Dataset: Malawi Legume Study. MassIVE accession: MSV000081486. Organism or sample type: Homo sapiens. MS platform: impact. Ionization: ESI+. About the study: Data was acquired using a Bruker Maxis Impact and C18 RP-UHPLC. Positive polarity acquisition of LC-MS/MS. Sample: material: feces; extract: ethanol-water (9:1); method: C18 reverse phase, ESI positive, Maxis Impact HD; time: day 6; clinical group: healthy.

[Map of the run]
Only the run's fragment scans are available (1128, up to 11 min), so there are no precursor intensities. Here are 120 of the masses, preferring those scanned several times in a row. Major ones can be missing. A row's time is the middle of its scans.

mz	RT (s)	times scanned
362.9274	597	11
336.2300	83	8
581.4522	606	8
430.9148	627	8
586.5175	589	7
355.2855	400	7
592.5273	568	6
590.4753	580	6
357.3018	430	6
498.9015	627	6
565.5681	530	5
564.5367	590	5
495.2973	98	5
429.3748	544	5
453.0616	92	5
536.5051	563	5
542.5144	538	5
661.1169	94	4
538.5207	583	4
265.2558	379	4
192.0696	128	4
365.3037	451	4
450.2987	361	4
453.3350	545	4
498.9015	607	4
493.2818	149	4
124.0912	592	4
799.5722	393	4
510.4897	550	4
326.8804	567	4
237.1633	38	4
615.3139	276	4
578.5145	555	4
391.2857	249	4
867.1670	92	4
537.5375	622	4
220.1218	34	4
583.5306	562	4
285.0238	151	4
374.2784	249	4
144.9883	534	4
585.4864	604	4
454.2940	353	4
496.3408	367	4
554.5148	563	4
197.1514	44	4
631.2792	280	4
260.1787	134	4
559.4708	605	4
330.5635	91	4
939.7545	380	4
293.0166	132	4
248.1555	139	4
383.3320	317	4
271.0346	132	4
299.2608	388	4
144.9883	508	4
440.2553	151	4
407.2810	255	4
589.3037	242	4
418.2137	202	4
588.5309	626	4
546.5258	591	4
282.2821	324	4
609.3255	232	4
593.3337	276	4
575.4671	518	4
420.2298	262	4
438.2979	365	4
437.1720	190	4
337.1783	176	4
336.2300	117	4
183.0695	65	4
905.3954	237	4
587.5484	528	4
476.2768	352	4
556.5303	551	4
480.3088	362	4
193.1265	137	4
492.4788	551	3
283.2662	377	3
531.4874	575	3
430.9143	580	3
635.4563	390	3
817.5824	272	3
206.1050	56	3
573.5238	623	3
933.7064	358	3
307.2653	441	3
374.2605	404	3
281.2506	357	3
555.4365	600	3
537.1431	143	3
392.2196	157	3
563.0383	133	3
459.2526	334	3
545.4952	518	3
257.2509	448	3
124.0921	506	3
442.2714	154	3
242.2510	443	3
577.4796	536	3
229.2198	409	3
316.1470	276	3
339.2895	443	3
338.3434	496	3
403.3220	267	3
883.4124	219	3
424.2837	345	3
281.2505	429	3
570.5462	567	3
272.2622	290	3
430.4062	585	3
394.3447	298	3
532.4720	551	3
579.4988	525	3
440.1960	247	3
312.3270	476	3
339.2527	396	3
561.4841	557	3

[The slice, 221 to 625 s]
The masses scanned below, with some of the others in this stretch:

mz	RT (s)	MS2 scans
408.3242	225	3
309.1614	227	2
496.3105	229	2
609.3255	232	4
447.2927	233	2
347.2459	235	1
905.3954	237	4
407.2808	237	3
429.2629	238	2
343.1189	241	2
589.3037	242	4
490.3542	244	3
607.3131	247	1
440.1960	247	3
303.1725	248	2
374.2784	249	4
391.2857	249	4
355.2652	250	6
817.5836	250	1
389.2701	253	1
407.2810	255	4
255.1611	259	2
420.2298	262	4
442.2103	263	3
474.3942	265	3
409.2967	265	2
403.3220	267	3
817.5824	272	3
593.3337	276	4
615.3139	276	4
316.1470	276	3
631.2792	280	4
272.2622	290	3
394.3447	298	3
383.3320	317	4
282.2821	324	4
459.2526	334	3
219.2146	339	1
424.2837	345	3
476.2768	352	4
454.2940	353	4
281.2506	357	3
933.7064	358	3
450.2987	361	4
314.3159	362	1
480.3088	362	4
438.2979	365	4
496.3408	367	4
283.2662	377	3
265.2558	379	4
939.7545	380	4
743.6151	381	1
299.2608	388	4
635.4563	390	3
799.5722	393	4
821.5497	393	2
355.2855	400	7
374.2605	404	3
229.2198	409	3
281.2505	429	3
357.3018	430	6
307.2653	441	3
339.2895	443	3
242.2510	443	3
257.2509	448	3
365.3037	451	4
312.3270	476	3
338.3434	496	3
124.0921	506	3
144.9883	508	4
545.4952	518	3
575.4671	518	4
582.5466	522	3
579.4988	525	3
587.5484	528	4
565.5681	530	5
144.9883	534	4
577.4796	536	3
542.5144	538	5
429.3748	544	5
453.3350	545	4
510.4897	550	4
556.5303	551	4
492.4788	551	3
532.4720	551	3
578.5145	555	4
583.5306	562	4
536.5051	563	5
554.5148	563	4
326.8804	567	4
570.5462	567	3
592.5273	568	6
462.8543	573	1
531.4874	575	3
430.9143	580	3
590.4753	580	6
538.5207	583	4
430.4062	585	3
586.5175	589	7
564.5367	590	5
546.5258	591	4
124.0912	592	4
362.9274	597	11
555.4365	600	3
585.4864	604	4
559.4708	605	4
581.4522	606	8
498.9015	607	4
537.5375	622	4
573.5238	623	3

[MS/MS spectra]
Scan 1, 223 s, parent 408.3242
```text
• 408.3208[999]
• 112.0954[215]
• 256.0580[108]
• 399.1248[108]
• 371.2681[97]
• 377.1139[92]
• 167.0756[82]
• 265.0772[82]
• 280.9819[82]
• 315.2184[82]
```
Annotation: Ion formula probably C23H42N3O3+. A better scan would help confirm this.

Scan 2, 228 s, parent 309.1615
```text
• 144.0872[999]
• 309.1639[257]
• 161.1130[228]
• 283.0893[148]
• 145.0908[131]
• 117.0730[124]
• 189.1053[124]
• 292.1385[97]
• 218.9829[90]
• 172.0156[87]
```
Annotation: Ion formula probably C19H21N2O2+. A better scan would help confirm this. Much of the strong signal is not assigned to this ion.

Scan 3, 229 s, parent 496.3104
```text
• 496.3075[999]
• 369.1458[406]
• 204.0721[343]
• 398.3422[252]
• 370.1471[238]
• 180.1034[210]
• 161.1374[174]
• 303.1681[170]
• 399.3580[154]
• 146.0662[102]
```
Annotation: Ion formula probably C27H46NO5S+. A better scan would help confirm this.

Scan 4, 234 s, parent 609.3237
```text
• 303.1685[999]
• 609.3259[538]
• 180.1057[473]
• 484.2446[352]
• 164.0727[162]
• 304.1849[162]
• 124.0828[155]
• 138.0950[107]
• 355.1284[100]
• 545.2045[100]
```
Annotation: Ion formula probably C33H45N4O7+. A better scan would help confirm this. (p = 0.74).
Assigned peaks: 304.1849: C13H26N3O5+; 355.1284: C19H19N2O5+; 609.3259: precursor

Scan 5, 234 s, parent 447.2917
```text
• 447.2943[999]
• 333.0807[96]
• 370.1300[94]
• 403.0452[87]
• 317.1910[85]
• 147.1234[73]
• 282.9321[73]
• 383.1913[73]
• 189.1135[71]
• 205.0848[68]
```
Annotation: Ion formula probably C21H44NaO8+. This ion alone may not settle the call.

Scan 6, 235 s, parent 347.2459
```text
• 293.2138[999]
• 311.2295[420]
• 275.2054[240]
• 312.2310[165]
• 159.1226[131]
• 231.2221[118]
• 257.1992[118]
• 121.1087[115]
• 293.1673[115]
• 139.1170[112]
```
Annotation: Ion formula probably C18H35O6+. A better scan would help confirm this.

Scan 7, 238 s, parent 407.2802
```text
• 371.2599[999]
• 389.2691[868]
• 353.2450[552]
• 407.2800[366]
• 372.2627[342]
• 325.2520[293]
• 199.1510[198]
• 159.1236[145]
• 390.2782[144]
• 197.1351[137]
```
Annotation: [M+H]+ of C24H38O5; probably 3-alpha-7-beta-12-keto, CC(CCC(=O)O)C1CCC2C3C(O)CC4CC(O)CCC4(C)C3CC(=O)C12C or a near isomer. (p = 0.74). Likely class: Steroids and steroid derivatives.
Assigned peaks: 325.2520: C23H33O+; 353.2450: C24H33O2+ (loss of 3 H2O); 371.2599: C24H35O3+ (loss of 2 H2O); 389.2691: C24H37O4+ (loss of H2O); 407.2800: precursor
Possible structures for C24H38O5 [M+H]+ (probability): 3-alpha-7-beta-12-keto, CC(CCC(=O)O)C1CCC2C3C(O)CC4CC(O)CCC4(C)C3CC(=O)C12C (24%); CC(CCC(=O)O)C1CCC2C3C(=O)CC4CC(O)CCC4(C)C3C(O)CC12C (9%); 3alpha,12beta-Dihydroxy-11-oxo-5beta-cholan-24-oic Acid, CC(CCC(=O)O)C1CCC2C3CCC4CC(O)CCC4(C)C3C(=O)C(O)C12C (8%); CC(CCC(=O)O)C1CC(=O)C2C3CCC4CC(O)CCC4(C)C3CC(O)C12C (3%); not listed (56%)

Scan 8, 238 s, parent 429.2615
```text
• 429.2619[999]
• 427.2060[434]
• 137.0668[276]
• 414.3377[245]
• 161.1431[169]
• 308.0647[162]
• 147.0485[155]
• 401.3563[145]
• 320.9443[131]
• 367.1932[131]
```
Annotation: Comes out with scan 7, and the two masses fit one molecule, C24H38O5, as [M+H]+ there and [M+Na]+ here. The ion is then C24H38NaO5+.

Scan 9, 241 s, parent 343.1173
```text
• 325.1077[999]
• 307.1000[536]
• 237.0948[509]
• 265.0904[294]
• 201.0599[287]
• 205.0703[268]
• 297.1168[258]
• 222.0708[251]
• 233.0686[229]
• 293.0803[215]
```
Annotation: Ion C19H19O6+, likely [M+H]+ of C19H18O6; structure open. Much of the strong signal is not assigned to this ion.

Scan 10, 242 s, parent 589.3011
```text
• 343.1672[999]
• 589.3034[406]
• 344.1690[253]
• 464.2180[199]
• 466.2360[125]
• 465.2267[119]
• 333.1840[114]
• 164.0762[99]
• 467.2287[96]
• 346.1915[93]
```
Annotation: Ion C33H41N4O6+, likely [M+H]+ of C33H40N4O6; structure open. (p = 0.75).
Assigned peaks: 333.1840: C23H25O2+; 346.1915: C22H24N3O+; 464.2180: C26H30N3O5+; 465.2267: C28H33O6+; 467.2287: C25H31N4O5+
Possible structures for C33H40N4O6 [M+H]+ (probability): C=CC1=C(C)C(CC2=NC(=Cc3[nH]c(CC4NC(=O)C(C)=C4CC)c(C)c3CCC(=O)O)C(CCC(=O)O)=C2C)NC1=O (43%); C=CC1=C(C)C(=O)NC1CC1=NC(=Cc2[nH]c(CC3NC(=O)C(CC)=C3C)c(C)c2CCC(=O)O)C(CCC(=O)O)=C1C (6%); not listed (51%)

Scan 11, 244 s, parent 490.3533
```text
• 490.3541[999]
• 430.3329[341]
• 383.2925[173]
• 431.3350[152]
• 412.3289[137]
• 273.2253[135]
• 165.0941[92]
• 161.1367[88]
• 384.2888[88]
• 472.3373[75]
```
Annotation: Ion formula probably C29H48NO5+.

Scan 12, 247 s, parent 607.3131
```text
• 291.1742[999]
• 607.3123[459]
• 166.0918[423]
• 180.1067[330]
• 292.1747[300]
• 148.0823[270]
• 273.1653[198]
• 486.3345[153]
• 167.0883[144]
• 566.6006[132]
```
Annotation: Ion formula probably C33H43N4O7+. A better scan would help confirm this. (p = 0.87).
Assigned peaks: 273.1653: C21H21+; 291.1742: C21H23O+; 607.3123: precursor

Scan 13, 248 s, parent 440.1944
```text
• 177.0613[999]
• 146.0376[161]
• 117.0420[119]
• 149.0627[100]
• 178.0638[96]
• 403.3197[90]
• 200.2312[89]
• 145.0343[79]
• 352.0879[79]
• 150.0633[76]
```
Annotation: Ion formula probably C21H30NO9+. A better scan would help confirm this.

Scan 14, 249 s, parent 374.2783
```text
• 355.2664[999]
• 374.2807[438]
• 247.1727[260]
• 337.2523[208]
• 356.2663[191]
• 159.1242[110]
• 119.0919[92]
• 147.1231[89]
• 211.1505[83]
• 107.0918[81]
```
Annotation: Mass differences fit H2O to 356.2663. Fragments with one fitting formula: 147.1231 C5H15N4O+.

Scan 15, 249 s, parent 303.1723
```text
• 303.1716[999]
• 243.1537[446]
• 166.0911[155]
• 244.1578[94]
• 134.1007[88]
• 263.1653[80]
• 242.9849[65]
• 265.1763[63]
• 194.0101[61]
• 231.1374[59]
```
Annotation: Ion formula C17H23N2O3+; adduct and structure open. A better scan would help confirm this.

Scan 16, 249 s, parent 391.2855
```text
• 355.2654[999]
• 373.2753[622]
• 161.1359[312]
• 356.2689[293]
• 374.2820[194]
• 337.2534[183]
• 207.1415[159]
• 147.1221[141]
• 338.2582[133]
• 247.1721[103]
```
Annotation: [M+H-H2O]+ of C24H40O5; probably cholic acid, CC(CCC(=O)O)C1CCC2C3C(O)CC4CC(O)CCC4(C)C3CC(O)C12C or a near isomer. (p = 0.74).
Assigned peaks: 337.2534: C24H33O+ (loss of 3 H2O); 355.2654: C24H35O2+ (loss of 2 H2O); 373.2753: C24H37O3+ (loss of H2O)
Possible structures (probability): cholic acid, CC(CCC(=O)O)C1CCC2C3C(O)CC4CC(O)CCC4(C)C3CC(O)C12C as [M+H-H2O]+ (35%); CC(CCC(=O)O)C1CCC2C3CCC4CC(O)CCC4(C)C34OC4CC12C as [M+H]+ (4%); 3beta-Hydroxy-11-oxo-5beta-cholan-24-oic Acid, CC(CCC(=O)O)C1CCC2C3CCC4CC(O)CCC4(C)C3C(=O)CC12C as [M+H]+ (4%); CC(CCC(=O)O)C1CCC2C3C(O)CC4CC(O)CCC4(C)C3C(O)CC12C as [M+H-H2O]+ (4%); 3alpha,12alpha,15alpha-Trihydroxy-5beta-cholan-24-oic Acid, CC(CCC(=O)O)C1CC(O)C2C3CCC4CC(O)CCC4(C)C3CC(O)C12C as [M+H-H2O]+ (4%); not listed (49%)

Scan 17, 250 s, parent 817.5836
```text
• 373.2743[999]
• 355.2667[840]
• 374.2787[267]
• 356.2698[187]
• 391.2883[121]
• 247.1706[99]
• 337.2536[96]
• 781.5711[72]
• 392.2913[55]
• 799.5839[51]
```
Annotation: Comes out with scan 16, and together they fit one molecule, C24H40O5, as [M+H-H2O]+ there and [2M+H]+ here. So this ion is probably C48H81O10+.

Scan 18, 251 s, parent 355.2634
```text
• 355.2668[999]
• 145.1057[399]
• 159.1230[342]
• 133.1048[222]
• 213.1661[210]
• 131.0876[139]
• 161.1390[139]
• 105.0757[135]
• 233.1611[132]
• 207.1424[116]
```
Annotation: Fragments with one fitting formula: 161.1390 C6H17N4O+.

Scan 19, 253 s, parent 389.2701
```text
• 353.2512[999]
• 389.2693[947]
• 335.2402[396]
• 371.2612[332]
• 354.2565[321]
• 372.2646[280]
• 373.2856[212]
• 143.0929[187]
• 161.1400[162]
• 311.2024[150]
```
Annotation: Ion formula C24H37O4+; adduct and structure open.

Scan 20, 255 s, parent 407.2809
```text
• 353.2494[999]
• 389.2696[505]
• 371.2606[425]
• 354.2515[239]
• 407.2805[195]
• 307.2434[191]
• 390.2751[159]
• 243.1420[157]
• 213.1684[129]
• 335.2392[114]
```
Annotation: [M+H]+ of C24H38O5. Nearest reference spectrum 3-alpha-7-beta-12-keto, C1(=O)CC2C(C(O)CC3CC(O)CCC32C)C2CCC(C(C)CCC(=O)O)C12C; the fit is partial, so an isomer is as likely. Could also be 7-Ketodeoxycholic acid (CC(CCC(=O)O)C1CCC2C3C(=O)CC4CC(O)CCC4(C)C3CC(O)C12C).
Assigned peaks: 307.2434: C23H31+; 335.2392: C24H31O+; 353.2494: C24H33O2+ (loss of 3 H2O); 371.2606: C24H35O3+ (loss of 2 H2O); 389.2696: C24H37O4+ (loss of H2O); 407.2805: precursor

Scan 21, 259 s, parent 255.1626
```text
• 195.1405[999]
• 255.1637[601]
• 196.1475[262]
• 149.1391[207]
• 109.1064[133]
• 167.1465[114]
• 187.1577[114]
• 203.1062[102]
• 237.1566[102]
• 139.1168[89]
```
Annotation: Mass differences fit C2H4O2 to 195.1405.

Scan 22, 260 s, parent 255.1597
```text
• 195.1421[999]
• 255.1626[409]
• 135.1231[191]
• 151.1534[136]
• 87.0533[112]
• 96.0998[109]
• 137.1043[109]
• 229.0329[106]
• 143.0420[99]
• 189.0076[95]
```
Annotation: Ion formula C14H23O4+; adduct and structure open. A better scan would help confirm this. Much of the strong signal is not assigned to this ion.

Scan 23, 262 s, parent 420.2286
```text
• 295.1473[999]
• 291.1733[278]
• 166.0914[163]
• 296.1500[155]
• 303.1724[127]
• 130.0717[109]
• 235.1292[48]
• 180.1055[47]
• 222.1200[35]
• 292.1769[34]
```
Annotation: Ion formula probably C25H30N3O3+. (p = 0.61).
Assigned peaks: 291.1733: C21H23O+; 295.1473: C23H19+

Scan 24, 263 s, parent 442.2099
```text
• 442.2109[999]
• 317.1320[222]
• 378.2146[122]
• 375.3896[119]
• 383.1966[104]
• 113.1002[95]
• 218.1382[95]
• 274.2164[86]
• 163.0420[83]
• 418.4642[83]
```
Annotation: Ion formula probably C25H29N3NaO3+. This ion alone may not settle the call.

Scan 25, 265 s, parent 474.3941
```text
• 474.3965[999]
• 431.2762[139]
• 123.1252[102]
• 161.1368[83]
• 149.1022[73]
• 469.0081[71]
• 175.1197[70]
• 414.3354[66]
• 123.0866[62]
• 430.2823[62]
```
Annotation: Ion formula probably C30H52NO3+. A better scan would help confirm this.

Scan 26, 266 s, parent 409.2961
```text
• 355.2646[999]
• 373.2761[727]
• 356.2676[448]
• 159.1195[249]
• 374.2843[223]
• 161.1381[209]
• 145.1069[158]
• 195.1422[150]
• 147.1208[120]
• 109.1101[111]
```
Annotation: Ion C24H41O5+, likely [M+H]+ of C24H40O5; structure open. (p = 0.85).
Assigned peaks: 355.2646: C24H35O2+ (loss of 3 H2O); 373.2761: C24H37O3+ (loss of 2 H2O)
Possible structures for C24H40O5 [M+H]+ (probability): Muricholic acid, CC(CCC(=O)O)C1CCC2C3C(O)C(O)C4CC(O)CCC4(C)C3CCC12C (10%); 1,3,12-Trihydroxycholan-24-oic acid, CC(CCC(=O)O)C1CCC2C3CCC4CC(O)CC(O)C4(C)C3CC(O)C12C (5%); not listed (85%)

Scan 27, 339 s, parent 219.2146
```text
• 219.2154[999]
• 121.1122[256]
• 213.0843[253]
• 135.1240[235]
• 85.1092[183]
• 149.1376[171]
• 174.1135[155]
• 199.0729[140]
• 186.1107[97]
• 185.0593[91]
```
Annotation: No confident match or formula.

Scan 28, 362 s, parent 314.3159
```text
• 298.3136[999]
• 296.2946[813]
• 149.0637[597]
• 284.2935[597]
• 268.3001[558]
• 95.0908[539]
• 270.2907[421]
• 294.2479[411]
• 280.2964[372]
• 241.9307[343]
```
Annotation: Unknown.

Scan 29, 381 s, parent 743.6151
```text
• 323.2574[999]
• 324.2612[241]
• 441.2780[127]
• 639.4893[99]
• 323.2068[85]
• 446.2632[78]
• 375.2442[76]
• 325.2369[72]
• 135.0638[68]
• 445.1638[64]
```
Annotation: Ion formula probably C45H84NaO6+. This ion alone may not settle the call. (p = 0.81)

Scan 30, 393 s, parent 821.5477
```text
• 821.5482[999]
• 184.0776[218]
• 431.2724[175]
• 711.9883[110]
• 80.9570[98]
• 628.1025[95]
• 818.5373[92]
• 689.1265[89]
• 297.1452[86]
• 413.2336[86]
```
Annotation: Ion formula probably C48H78NaO9+. A better scan would help confirm this.

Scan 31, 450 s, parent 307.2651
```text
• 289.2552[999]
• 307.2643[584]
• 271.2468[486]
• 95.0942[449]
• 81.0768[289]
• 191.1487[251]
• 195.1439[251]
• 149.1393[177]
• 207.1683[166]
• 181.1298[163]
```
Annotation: Ion formula probably C20H35O2+. Much of the strong signal is not assigned to this ion.

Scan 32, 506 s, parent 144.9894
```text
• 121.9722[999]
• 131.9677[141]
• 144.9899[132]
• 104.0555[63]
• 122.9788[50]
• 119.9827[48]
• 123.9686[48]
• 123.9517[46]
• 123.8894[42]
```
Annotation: Reads as inorganic or metal-containing ion. (p = 0.80)

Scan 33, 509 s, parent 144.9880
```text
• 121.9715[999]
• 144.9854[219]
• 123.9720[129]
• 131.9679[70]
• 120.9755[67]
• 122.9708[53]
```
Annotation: Reads as inorganic or metal-containing ion. A better scan would help confirm this. (p = 0.75)

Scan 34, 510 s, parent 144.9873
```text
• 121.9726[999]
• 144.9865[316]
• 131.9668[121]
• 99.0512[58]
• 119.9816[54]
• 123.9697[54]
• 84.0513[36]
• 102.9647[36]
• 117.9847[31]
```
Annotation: Reads as inorganic or metal-containing ion. (p = 0.80)

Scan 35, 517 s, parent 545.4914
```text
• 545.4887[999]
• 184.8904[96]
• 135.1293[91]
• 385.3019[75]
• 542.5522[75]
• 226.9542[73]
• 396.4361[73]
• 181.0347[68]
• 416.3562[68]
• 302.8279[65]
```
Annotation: Ion formula probably C34H66NaO3+. This ion alone may not settle the call.

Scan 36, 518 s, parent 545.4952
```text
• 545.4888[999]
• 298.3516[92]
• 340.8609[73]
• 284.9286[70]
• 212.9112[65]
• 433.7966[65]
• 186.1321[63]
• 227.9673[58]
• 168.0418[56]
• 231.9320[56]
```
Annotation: Ion formula probably C34H66NaO3+. This ion alone may not settle the call.

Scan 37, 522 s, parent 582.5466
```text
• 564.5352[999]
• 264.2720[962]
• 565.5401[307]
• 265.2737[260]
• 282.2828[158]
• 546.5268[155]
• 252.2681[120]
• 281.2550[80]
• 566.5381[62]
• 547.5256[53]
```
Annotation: Ion formula C36H72NO4+; adduct and structure open. A better scan would help confirm this.

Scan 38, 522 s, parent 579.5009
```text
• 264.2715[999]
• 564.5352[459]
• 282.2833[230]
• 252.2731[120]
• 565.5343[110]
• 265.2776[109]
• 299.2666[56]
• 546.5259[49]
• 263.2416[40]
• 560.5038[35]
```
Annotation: Ion formula probably C36H67O5+. A better scan would help confirm this. Much of the strong signal is not assigned to this ion.

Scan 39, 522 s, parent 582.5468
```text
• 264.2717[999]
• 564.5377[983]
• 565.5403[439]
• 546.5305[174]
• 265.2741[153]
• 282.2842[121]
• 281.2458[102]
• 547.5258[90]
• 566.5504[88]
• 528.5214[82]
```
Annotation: Ion formula C36H72NO4+; adduct and structure open. A better scan would help confirm this. (p = 0.98).
Assigned peaks: 281.2458: C18H33O2+; 564.5377: C36H70NO3+ (loss of H2O)

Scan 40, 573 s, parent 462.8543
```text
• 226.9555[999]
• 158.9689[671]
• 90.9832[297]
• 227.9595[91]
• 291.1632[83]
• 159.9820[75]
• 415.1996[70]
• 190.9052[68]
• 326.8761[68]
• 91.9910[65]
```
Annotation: Reads as inorganic or metal-containing ion. (p = 0.80)

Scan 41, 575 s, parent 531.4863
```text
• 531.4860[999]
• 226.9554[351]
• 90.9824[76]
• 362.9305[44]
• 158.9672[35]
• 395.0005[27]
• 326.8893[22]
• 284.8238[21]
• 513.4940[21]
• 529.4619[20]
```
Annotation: Ion formula C32H64N2NaO2+; adduct and structure open. This ion alone may not settle the call.

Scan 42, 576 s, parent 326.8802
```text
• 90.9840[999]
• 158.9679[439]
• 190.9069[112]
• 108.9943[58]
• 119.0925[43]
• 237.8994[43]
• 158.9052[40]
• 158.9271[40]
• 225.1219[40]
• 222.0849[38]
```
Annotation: Reads as inorganic or metal-containing ion. A better scan would help confirm this. (p = 0.52)

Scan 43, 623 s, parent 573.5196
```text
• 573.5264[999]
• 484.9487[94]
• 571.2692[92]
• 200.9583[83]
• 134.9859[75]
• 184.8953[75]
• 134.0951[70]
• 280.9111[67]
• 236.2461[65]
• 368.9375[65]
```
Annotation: Ion formula probably C36H70NaO3+. This ion alone may not settle the call.

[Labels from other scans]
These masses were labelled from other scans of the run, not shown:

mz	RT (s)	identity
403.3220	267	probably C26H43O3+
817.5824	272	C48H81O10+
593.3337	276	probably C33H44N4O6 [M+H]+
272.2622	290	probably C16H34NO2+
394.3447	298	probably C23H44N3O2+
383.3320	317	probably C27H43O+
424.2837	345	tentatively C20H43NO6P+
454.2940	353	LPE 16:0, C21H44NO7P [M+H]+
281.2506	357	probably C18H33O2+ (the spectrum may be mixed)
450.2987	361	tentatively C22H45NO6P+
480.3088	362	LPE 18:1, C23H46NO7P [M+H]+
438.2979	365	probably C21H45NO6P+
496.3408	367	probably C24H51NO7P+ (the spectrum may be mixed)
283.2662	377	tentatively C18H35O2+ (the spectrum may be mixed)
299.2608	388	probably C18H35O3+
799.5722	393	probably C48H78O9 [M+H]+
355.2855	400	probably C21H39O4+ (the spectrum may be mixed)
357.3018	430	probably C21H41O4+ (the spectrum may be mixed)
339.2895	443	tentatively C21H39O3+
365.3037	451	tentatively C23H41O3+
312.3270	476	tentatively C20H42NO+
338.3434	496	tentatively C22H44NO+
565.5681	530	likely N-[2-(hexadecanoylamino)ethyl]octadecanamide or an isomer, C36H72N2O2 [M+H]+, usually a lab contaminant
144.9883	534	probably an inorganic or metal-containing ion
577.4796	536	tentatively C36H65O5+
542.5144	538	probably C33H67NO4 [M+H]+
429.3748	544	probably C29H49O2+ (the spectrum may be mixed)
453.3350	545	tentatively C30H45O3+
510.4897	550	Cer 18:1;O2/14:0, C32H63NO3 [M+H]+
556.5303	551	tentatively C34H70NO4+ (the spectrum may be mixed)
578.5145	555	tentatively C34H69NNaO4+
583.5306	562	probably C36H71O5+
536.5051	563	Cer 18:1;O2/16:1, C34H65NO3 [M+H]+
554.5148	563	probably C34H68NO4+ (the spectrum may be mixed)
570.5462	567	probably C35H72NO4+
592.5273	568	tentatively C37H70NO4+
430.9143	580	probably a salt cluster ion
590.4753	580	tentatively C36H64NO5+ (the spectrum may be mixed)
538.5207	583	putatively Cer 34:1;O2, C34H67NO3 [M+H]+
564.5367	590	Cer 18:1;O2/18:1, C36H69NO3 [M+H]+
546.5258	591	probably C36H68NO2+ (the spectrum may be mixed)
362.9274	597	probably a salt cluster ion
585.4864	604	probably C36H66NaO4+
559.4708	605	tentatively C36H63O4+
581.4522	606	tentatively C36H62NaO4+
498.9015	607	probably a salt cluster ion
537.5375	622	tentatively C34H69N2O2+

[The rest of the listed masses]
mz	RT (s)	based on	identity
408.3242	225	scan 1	tentatively C23H42N3O3+
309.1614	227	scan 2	tentatively C19H21N2O2+ (the spectrum may be mixed)
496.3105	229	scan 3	tentatively C27H46NO5S+
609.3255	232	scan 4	tentatively C33H45N4O7+
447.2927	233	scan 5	tentatively C21H44NaO8+
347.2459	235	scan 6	tentatively C18H35O6+
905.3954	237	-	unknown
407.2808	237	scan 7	likely 3-alpha-7-beta-12-keto or an isomer, C24H38O5 [M+H]+
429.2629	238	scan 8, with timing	probably [M+Na]+ of the molecule that gives 407.2808 (likely 3-alpha-7-beta-12-keto or an isomer)
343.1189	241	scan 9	probably C19H18O6 [M+H]+ (the spectrum may be mixed)
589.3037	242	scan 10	probably C33H40N4O6 [M+H]+
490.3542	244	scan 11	tentatively C29H48NO5+
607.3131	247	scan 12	tentatively C33H43N4O7+
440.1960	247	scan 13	tentatively C21H30NO9+
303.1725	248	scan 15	probably C17H23N2O3+
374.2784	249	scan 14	unknown
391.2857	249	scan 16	likely cholic acid or an isomer, C24H40O5 [M+H-H2O]+
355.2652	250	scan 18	unknown
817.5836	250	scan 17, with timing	probably [2M+H]+ of the molecule that gives 391.2857 (likely cholic acid or an isomer)
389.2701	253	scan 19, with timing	probably [M+H-H2O]+ of the molecule that gives 407.2810 (tentatively 3-alpha-7-beta-12-keto or an isomer)
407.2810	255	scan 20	tentatively 3-alpha-7-beta-12-keto or an isomer, C24H38O5 [M+H]+
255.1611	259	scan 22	probably C14H23O4+ (the spectrum may be mixed)
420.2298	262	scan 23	tentatively C25H30N3O3+
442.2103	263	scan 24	tentatively C25H29N3NaO3+
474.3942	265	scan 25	tentatively C30H52NO3+
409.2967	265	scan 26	probably C24H40O5 [M+H]+
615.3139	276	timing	probably [M+Na]+ of the molecule that gives 593.3337 (C33H44N4O6)
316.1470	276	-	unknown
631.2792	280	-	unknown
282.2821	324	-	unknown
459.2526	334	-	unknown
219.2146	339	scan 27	unknown
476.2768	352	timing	probably [M+Na]+ of the molecule that gives 454.2940 (LPE 16:0)
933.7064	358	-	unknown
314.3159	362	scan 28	unknown
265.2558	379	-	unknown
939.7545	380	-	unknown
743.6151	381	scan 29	tentatively C45H84NaO6+
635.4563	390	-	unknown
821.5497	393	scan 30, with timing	probably [M+Na]+ of the molecule that gives 799.5722 (C48H78O9)
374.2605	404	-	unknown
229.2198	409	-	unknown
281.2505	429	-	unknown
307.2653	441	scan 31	tentatively C20H35O2+ (the spectrum may be mixed)
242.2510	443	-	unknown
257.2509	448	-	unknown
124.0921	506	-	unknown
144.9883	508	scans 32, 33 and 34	probably an inorganic or metal-containing ion
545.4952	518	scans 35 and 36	tentatively C34H66NaO3+
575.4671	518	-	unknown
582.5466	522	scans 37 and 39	probably C36H72NO4+
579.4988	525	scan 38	tentatively C36H67O5+ (the spectrum may be mixed)
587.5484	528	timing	probably [M+Na]+ of the molecule that gives 565.5681 (likely N-[2-(hexadecanoylamino)ethyl]octadecanamide or an isomer), usually a lab contaminant
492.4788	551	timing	probably [M+H-H2O]+ of the molecule that gives 510.4897 (Cer 18:1;O2/14:0)
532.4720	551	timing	probably [M+Na]+ of the molecule that gives 510.4897 (Cer 18:1;O2/14:0)
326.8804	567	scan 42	probably an inorganic or metal-containing ion
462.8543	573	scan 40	probably an inorganic or metal-containing ion
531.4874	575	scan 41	probably C32H64N2NaO2+
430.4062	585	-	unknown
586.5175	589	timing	probably [M+Na]+ of the molecule that gives 564.5367 (Cer 18:1;O2/18:1)
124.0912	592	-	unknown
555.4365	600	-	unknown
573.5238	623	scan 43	tentatively C36H70NaO3+

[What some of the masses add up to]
- At 237 s, 2 masses probably come from one molecule, likely 3-alpha-7-beta-12-keto or an isomer (C24H38O5): 407.2808 [M+H]+ and 429.2629 [M+Na]+.
- At 249 s, 2 masses probably come from one molecule, likely cholic acid or an isomer (C24H40O5): 391.2857 [M+H-H2O]+ and 817.5836 [2M+H]+.
- At 255 s, 2 masses probably come from one molecule, tentatively 3-alpha-7-beta-12-keto or an isomer (C24H38O5): 407.2810 [M+H]+ and 389.2701 [M+H-H2O]+.
- At 276 s, 2 masses probably come from one molecule, C33H44N4O6: 593.3337 [M+H]+ and 615.3139 [M+Na]+.
- At 353 s, 2 masses probably come from one molecule, LPE 16:0 (C21H44NO7P): 454.2940 [M+H]+ and 476.2768 [M+Na]+.
- At 393 s, 2 masses probably come from one molecule, C48H78O9: 799.5722 [M+H]+ and 821.5497 [M+Na]+.
- At 530 s, 2 masses probably come from one molecule, likely N-[2-(hexadecanoylamino)ethyl]octadecanamide or an isomer (C36H72N2O2), usually a lab contaminant: 565.5681 [M+H]+ and 587.5484 [M+Na]+.
- At 550 s, 3 masses probably come from one molecule, Cer 18:1;O2/14:0 (C32H63NO3): 510.4897 [M+H]+, 532.4720 [M+Na]+ and 492.4788 [M+H-H2O]+.
- At 590 s, 2 masses probably come from one molecule, Cer 18:1;O2/18:1 (C36H69NO3): 564.5367 [M+H]+ and 586.5175 [M+Na]+.